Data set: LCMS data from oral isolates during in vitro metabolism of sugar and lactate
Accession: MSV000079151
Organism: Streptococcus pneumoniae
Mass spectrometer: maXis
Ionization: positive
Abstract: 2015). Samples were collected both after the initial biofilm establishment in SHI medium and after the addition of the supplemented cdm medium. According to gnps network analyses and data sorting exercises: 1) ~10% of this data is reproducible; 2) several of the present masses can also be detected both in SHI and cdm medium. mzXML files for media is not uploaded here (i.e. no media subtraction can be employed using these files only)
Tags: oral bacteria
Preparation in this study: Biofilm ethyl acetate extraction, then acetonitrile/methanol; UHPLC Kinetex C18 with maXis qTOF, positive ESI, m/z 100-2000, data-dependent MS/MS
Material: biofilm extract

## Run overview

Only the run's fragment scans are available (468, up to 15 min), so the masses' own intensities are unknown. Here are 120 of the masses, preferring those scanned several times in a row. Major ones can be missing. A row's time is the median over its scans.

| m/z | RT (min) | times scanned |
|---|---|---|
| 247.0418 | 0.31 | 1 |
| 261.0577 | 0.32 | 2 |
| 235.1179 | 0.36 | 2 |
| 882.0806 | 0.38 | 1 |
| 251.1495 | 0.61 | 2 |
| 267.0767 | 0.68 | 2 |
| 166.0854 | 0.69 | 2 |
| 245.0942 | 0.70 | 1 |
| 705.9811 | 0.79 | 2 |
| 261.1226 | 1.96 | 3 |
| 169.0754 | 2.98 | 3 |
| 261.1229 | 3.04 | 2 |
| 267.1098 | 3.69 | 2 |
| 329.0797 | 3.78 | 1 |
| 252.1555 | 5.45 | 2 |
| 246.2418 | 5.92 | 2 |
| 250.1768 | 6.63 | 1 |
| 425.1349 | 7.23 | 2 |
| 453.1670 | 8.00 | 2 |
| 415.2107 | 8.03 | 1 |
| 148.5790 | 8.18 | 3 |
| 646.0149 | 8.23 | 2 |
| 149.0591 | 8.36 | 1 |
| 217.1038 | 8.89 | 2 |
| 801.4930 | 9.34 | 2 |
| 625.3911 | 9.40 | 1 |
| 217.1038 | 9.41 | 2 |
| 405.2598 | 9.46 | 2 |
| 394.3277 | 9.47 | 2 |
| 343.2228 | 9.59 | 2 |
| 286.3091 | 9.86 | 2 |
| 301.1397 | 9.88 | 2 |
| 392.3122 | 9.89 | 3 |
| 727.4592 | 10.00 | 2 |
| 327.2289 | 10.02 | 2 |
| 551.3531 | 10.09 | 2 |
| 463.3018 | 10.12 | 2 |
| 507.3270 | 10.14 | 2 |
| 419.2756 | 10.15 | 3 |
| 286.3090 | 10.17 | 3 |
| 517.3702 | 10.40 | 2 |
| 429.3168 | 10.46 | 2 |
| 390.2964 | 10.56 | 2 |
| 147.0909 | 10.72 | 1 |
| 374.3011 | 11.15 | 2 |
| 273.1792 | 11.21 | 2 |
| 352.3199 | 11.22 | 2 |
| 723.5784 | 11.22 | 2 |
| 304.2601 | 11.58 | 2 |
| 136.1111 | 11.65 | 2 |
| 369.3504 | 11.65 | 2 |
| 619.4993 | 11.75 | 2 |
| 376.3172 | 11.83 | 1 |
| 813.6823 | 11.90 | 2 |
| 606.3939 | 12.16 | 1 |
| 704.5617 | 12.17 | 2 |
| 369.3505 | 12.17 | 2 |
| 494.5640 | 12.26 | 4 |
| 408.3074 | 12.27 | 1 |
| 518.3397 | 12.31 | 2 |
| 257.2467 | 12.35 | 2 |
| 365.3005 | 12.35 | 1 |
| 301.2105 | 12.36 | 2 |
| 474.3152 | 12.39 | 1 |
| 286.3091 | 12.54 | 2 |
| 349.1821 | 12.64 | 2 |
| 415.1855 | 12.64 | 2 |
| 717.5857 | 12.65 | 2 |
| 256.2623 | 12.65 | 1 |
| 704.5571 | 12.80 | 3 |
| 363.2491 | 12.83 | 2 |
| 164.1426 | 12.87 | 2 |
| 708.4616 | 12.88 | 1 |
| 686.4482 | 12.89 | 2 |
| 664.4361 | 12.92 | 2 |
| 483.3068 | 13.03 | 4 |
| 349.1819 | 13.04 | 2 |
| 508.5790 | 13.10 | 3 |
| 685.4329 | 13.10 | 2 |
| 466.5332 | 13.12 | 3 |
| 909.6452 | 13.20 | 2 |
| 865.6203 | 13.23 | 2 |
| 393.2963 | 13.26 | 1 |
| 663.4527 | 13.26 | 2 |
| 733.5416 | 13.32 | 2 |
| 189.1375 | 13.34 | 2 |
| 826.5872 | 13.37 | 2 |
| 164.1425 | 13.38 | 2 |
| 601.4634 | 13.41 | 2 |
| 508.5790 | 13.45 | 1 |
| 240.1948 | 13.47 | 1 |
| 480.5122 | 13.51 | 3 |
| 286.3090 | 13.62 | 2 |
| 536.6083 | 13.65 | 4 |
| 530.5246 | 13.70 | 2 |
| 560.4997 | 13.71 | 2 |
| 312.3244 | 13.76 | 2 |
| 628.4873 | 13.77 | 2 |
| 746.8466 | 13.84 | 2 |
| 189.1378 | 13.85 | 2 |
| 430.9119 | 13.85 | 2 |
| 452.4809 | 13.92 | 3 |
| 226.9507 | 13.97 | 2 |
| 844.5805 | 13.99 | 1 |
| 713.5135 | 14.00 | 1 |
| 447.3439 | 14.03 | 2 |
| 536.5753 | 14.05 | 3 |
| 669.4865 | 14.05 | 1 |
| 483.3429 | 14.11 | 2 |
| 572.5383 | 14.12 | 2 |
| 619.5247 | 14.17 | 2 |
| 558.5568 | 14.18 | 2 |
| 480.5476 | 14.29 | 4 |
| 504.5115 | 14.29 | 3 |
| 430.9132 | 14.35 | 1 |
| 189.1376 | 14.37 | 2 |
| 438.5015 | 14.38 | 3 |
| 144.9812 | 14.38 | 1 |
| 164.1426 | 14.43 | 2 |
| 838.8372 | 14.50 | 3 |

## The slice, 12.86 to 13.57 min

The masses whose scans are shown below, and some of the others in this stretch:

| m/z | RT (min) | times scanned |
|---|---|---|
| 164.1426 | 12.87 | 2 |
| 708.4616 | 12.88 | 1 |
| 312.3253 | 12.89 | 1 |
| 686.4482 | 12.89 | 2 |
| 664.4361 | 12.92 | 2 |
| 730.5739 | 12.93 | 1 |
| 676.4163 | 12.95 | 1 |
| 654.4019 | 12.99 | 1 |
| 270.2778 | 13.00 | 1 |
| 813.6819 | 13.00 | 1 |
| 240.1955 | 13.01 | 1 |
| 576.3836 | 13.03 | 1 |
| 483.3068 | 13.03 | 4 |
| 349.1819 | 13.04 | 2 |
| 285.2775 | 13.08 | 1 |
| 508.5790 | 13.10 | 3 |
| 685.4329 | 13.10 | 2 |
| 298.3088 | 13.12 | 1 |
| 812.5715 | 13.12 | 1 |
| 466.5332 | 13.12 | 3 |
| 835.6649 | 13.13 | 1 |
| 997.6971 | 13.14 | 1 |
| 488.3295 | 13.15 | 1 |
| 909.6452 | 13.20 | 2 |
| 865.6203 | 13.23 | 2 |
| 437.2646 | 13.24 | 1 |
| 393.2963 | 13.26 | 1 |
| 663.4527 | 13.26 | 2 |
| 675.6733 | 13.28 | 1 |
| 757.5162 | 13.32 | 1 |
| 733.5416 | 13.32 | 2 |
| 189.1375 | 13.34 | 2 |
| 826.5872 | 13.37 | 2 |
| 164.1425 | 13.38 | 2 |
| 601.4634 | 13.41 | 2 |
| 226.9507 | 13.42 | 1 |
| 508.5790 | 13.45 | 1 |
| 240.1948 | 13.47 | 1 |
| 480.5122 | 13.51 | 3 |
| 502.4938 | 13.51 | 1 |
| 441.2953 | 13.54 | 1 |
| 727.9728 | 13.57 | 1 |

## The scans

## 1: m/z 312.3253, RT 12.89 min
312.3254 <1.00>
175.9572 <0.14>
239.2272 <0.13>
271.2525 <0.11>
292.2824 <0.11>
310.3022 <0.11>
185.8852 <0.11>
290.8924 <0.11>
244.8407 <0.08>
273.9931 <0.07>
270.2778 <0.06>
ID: Tentative composition C20H42NO+. A better scan would help confirm this.

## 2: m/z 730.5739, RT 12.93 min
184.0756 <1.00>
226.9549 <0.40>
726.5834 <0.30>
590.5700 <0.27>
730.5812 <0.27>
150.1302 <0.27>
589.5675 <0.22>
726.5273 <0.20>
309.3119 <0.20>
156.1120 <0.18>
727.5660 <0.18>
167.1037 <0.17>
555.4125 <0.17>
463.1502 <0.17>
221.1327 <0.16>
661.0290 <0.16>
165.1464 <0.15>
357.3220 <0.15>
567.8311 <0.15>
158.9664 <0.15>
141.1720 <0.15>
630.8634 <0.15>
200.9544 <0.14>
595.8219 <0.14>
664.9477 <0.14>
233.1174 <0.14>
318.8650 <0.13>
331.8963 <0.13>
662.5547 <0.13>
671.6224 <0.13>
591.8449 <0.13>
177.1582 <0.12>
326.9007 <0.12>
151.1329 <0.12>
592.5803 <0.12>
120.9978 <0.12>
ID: Tentative composition C41H81NO7P+. A better scan would help confirm this. Some main peaks are unassigned, so the spectrum may be mixed.

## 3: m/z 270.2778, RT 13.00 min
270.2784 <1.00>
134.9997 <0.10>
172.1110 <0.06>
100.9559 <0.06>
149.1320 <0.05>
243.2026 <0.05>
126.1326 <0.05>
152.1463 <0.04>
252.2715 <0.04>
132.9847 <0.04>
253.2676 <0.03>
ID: Tentative composition C17H36NO+. A better scan would help confirm this.

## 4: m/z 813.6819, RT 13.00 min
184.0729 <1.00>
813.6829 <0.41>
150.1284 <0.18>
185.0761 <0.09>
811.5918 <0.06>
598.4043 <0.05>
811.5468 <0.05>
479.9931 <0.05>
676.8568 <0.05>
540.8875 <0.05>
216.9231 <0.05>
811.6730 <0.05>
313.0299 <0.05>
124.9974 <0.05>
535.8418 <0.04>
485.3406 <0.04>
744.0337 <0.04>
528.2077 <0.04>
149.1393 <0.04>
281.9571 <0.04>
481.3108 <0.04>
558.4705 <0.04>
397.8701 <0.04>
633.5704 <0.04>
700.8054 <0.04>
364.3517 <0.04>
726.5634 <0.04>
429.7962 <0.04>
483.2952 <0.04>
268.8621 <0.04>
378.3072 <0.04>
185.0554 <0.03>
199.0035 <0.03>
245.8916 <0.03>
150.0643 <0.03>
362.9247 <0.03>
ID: Ion C47H94N2O6P+, likely [M+H]+ of C47H93N2O6P; structure open. Confidence 0.75. Likely class: Sphingolipids.
Annotated peaks: m/z 124.9974 C4HN2O3+; m/z 150.1284 C10H16N+; m/z 184.0729 C5H15NO4P+; m/z 485.3406 C27H50O5P+; m/z 813.6829 precursor

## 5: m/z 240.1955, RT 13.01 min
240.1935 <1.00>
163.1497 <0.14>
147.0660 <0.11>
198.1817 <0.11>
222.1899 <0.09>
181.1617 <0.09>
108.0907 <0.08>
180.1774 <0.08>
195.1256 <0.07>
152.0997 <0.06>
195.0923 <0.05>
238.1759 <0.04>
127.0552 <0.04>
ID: Tentative composition C14H26NO2+. A better scan would help confirm this.

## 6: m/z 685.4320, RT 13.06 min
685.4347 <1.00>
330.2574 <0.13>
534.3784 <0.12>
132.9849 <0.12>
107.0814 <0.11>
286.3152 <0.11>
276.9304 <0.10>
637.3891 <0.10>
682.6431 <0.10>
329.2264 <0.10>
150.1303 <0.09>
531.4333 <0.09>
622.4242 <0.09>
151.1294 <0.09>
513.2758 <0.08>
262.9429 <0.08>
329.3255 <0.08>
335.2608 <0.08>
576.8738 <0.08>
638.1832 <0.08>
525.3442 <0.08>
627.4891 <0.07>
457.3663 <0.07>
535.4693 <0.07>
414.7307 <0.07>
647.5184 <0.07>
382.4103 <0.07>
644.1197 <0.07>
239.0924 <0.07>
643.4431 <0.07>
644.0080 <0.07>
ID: Tentative composition C42H63NaO4P+. Another ion of the same compound would help confirm this.

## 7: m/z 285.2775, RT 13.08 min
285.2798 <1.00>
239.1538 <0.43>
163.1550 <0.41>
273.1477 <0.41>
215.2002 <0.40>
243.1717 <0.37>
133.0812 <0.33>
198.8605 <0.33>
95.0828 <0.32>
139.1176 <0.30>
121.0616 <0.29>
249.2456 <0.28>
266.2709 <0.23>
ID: Tentative composition C18H37O2+. A better scan would help confirm this. Some main peaks are unassigned, so the spectrum may be mixed.

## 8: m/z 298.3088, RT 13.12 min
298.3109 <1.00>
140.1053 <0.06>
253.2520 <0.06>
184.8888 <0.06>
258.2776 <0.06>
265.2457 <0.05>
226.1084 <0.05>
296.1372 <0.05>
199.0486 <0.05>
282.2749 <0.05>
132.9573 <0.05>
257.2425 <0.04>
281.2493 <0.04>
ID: Tentative composition C19H40NO+. A better scan would help confirm this.

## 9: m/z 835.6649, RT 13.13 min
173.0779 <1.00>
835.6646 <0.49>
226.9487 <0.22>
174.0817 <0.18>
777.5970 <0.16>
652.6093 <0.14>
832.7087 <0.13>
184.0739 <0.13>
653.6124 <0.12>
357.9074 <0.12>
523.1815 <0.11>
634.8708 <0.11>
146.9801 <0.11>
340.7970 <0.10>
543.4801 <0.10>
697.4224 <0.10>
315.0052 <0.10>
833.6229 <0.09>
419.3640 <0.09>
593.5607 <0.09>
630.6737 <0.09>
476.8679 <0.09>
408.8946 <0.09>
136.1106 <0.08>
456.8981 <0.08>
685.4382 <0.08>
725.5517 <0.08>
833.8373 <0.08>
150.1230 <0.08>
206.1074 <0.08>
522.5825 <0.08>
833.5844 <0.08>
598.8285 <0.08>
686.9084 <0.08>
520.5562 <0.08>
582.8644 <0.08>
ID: Tentative composition C49H92N2O6P+. A better scan would help confirm this.

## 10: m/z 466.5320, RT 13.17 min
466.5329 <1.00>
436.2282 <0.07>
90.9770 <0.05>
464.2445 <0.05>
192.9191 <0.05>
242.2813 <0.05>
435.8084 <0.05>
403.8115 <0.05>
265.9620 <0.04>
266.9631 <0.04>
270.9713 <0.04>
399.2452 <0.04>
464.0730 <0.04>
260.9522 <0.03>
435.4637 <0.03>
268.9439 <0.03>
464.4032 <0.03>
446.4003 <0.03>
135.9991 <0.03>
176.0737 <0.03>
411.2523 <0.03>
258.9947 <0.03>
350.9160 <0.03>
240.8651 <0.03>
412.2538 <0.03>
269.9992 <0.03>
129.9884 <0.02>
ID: Tentative composition C32H68N+. A better scan would help confirm this.

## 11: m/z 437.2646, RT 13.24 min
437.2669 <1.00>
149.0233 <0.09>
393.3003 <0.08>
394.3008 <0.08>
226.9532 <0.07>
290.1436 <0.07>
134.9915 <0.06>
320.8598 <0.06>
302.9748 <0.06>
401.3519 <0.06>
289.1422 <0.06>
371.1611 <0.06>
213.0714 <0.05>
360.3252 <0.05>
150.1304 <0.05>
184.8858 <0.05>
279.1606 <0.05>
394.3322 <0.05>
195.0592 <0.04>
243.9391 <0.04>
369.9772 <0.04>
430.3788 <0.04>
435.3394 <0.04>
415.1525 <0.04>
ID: Tentative composition C26H38NaO4+. Another ion of the same compound would help confirm this.

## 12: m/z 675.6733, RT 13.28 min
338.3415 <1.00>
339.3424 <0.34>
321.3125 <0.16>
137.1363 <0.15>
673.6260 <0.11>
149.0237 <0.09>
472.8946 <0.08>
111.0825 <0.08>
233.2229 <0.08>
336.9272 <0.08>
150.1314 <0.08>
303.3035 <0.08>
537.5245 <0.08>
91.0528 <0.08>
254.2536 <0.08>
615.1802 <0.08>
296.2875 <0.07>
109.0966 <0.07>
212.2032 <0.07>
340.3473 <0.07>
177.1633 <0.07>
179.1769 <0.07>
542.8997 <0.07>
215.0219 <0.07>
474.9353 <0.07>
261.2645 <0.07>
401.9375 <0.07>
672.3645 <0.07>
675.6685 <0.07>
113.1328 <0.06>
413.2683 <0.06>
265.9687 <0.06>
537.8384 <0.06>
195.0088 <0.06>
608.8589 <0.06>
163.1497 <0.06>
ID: Tentative composition C44H87N2O2+. A better scan would help confirm this. Confidence 0.82.
Annotated peaks: m/z 91.0528 C7H7+; m/z 113.1328 C8H17+; m/z 163.1497 C12H19+; m/z 177.1633 C13H21+; m/z 179.1769 C13H23+; m/z 233.2229 C12H29N2O2+; m/z 321.3125 C22H41O+; m/z 338.3415 C22H44NO+; m/z 675.6685 precursor

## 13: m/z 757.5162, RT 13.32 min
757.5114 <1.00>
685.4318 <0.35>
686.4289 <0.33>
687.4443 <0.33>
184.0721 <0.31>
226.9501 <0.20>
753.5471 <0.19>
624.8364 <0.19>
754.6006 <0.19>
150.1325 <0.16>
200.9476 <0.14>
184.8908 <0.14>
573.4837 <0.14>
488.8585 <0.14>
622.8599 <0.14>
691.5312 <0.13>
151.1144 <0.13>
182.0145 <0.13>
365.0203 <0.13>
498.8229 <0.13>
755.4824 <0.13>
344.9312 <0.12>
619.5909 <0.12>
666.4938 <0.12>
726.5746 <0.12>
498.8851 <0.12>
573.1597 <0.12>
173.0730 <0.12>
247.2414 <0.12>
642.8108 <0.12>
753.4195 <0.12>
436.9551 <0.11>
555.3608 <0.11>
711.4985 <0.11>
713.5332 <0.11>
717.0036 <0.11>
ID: A weak lead: LPS 34:5, C40H70NO9P, [M+NH4]+.

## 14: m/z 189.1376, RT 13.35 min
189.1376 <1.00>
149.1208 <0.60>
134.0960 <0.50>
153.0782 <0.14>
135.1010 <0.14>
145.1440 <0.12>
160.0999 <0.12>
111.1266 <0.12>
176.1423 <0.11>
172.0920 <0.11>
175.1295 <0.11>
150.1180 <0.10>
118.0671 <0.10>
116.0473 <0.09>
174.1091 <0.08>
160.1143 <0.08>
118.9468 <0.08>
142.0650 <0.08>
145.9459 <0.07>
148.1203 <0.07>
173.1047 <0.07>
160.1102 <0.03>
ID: Composition C12H17N2+; not identified further. A better scan would help confirm this.

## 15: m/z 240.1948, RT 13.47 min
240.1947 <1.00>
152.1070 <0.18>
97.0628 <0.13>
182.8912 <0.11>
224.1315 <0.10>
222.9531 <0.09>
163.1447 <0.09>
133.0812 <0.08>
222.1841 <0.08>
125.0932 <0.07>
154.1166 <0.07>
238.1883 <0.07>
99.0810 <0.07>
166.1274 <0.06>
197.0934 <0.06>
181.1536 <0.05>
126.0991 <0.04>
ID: Tentative composition C14H26NO2+. A better scan would help confirm this.

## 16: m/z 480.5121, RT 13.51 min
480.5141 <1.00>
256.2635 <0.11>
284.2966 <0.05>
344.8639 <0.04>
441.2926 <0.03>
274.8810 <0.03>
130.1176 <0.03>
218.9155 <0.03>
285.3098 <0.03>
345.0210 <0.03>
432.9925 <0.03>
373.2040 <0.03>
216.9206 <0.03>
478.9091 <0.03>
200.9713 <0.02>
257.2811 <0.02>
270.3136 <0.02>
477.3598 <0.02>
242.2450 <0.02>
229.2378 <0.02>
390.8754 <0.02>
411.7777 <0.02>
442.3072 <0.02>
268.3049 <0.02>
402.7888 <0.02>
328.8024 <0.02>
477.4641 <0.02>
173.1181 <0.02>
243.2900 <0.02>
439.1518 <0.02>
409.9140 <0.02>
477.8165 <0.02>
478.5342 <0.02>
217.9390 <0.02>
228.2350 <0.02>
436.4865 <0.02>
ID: Tentative composition C32H66NO+. A better scan would help confirm this.

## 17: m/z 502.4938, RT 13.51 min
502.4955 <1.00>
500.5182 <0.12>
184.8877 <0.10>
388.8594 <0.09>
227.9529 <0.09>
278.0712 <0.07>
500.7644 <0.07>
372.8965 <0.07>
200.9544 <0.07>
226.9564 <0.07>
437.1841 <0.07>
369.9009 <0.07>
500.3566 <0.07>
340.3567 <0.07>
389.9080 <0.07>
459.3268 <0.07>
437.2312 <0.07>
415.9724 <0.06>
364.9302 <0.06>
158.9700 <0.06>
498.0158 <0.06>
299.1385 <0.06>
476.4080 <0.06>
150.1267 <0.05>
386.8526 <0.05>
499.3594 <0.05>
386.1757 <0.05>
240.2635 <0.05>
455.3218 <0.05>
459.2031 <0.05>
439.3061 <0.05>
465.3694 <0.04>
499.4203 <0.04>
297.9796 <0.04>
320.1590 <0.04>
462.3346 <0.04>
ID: Tentative composition C32H65NNaO+. Another ion of the same compound would help confirm this.

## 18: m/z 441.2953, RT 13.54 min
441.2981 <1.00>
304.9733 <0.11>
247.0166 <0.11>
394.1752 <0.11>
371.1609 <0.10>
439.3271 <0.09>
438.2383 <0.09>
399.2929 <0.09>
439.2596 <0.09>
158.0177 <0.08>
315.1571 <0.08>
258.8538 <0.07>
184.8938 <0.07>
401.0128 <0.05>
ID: Tentative composition C26H42NaO4+. Another ion of the same compound would help confirm this.

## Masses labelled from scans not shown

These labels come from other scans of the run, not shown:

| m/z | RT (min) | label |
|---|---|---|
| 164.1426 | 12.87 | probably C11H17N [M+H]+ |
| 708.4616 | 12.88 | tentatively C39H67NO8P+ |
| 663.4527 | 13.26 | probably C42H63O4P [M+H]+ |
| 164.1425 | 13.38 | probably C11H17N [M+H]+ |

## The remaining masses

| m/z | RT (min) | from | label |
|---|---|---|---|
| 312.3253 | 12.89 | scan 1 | tentatively C20H42NO+ |
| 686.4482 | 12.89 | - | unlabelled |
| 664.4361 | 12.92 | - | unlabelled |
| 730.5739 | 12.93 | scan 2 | tentatively C41H81NO7P+ (the spectrum may be mixed) |
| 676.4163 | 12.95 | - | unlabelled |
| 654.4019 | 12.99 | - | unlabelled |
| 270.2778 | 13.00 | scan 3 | tentatively C17H36NO+ |
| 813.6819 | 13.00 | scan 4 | probably C47H93N2O6P [M+H]+ |
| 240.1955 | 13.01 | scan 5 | tentatively C14H26NO2+ |
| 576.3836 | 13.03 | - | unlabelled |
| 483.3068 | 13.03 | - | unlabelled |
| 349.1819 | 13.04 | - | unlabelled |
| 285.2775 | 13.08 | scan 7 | tentatively C18H37O2+ (the spectrum may be mixed) |
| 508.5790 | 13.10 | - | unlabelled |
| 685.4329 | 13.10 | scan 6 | tentatively C42H63NaO4P+ |
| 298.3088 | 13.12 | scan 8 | tentatively C19H40NO+ |
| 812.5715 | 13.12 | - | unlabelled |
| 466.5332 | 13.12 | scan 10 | tentatively C32H68N+ |
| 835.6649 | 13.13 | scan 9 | tentatively C49H92N2O6P+ |
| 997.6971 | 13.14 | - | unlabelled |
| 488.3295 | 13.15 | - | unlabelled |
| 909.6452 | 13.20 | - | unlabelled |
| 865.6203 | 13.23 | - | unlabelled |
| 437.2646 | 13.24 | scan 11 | tentatively C26H38NaO4+ |
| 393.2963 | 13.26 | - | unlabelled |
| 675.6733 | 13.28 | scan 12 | tentatively C44H87N2O2+ |
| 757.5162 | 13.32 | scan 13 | tentatively LPS 34:5, C40H70NO9P [M+NH4]+ |
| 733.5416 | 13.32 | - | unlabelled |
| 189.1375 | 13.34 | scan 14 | probably C12H17N2+ |
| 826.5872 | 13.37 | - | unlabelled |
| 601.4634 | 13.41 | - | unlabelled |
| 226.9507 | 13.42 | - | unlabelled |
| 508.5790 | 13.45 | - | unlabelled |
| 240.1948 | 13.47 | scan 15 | tentatively C14H26NO2+ |
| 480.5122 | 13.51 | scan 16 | tentatively C32H66NO+ |
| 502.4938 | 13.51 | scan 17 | tentatively C32H65NNaO+ |
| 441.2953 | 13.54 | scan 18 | tentatively C26H42NaO4+ |
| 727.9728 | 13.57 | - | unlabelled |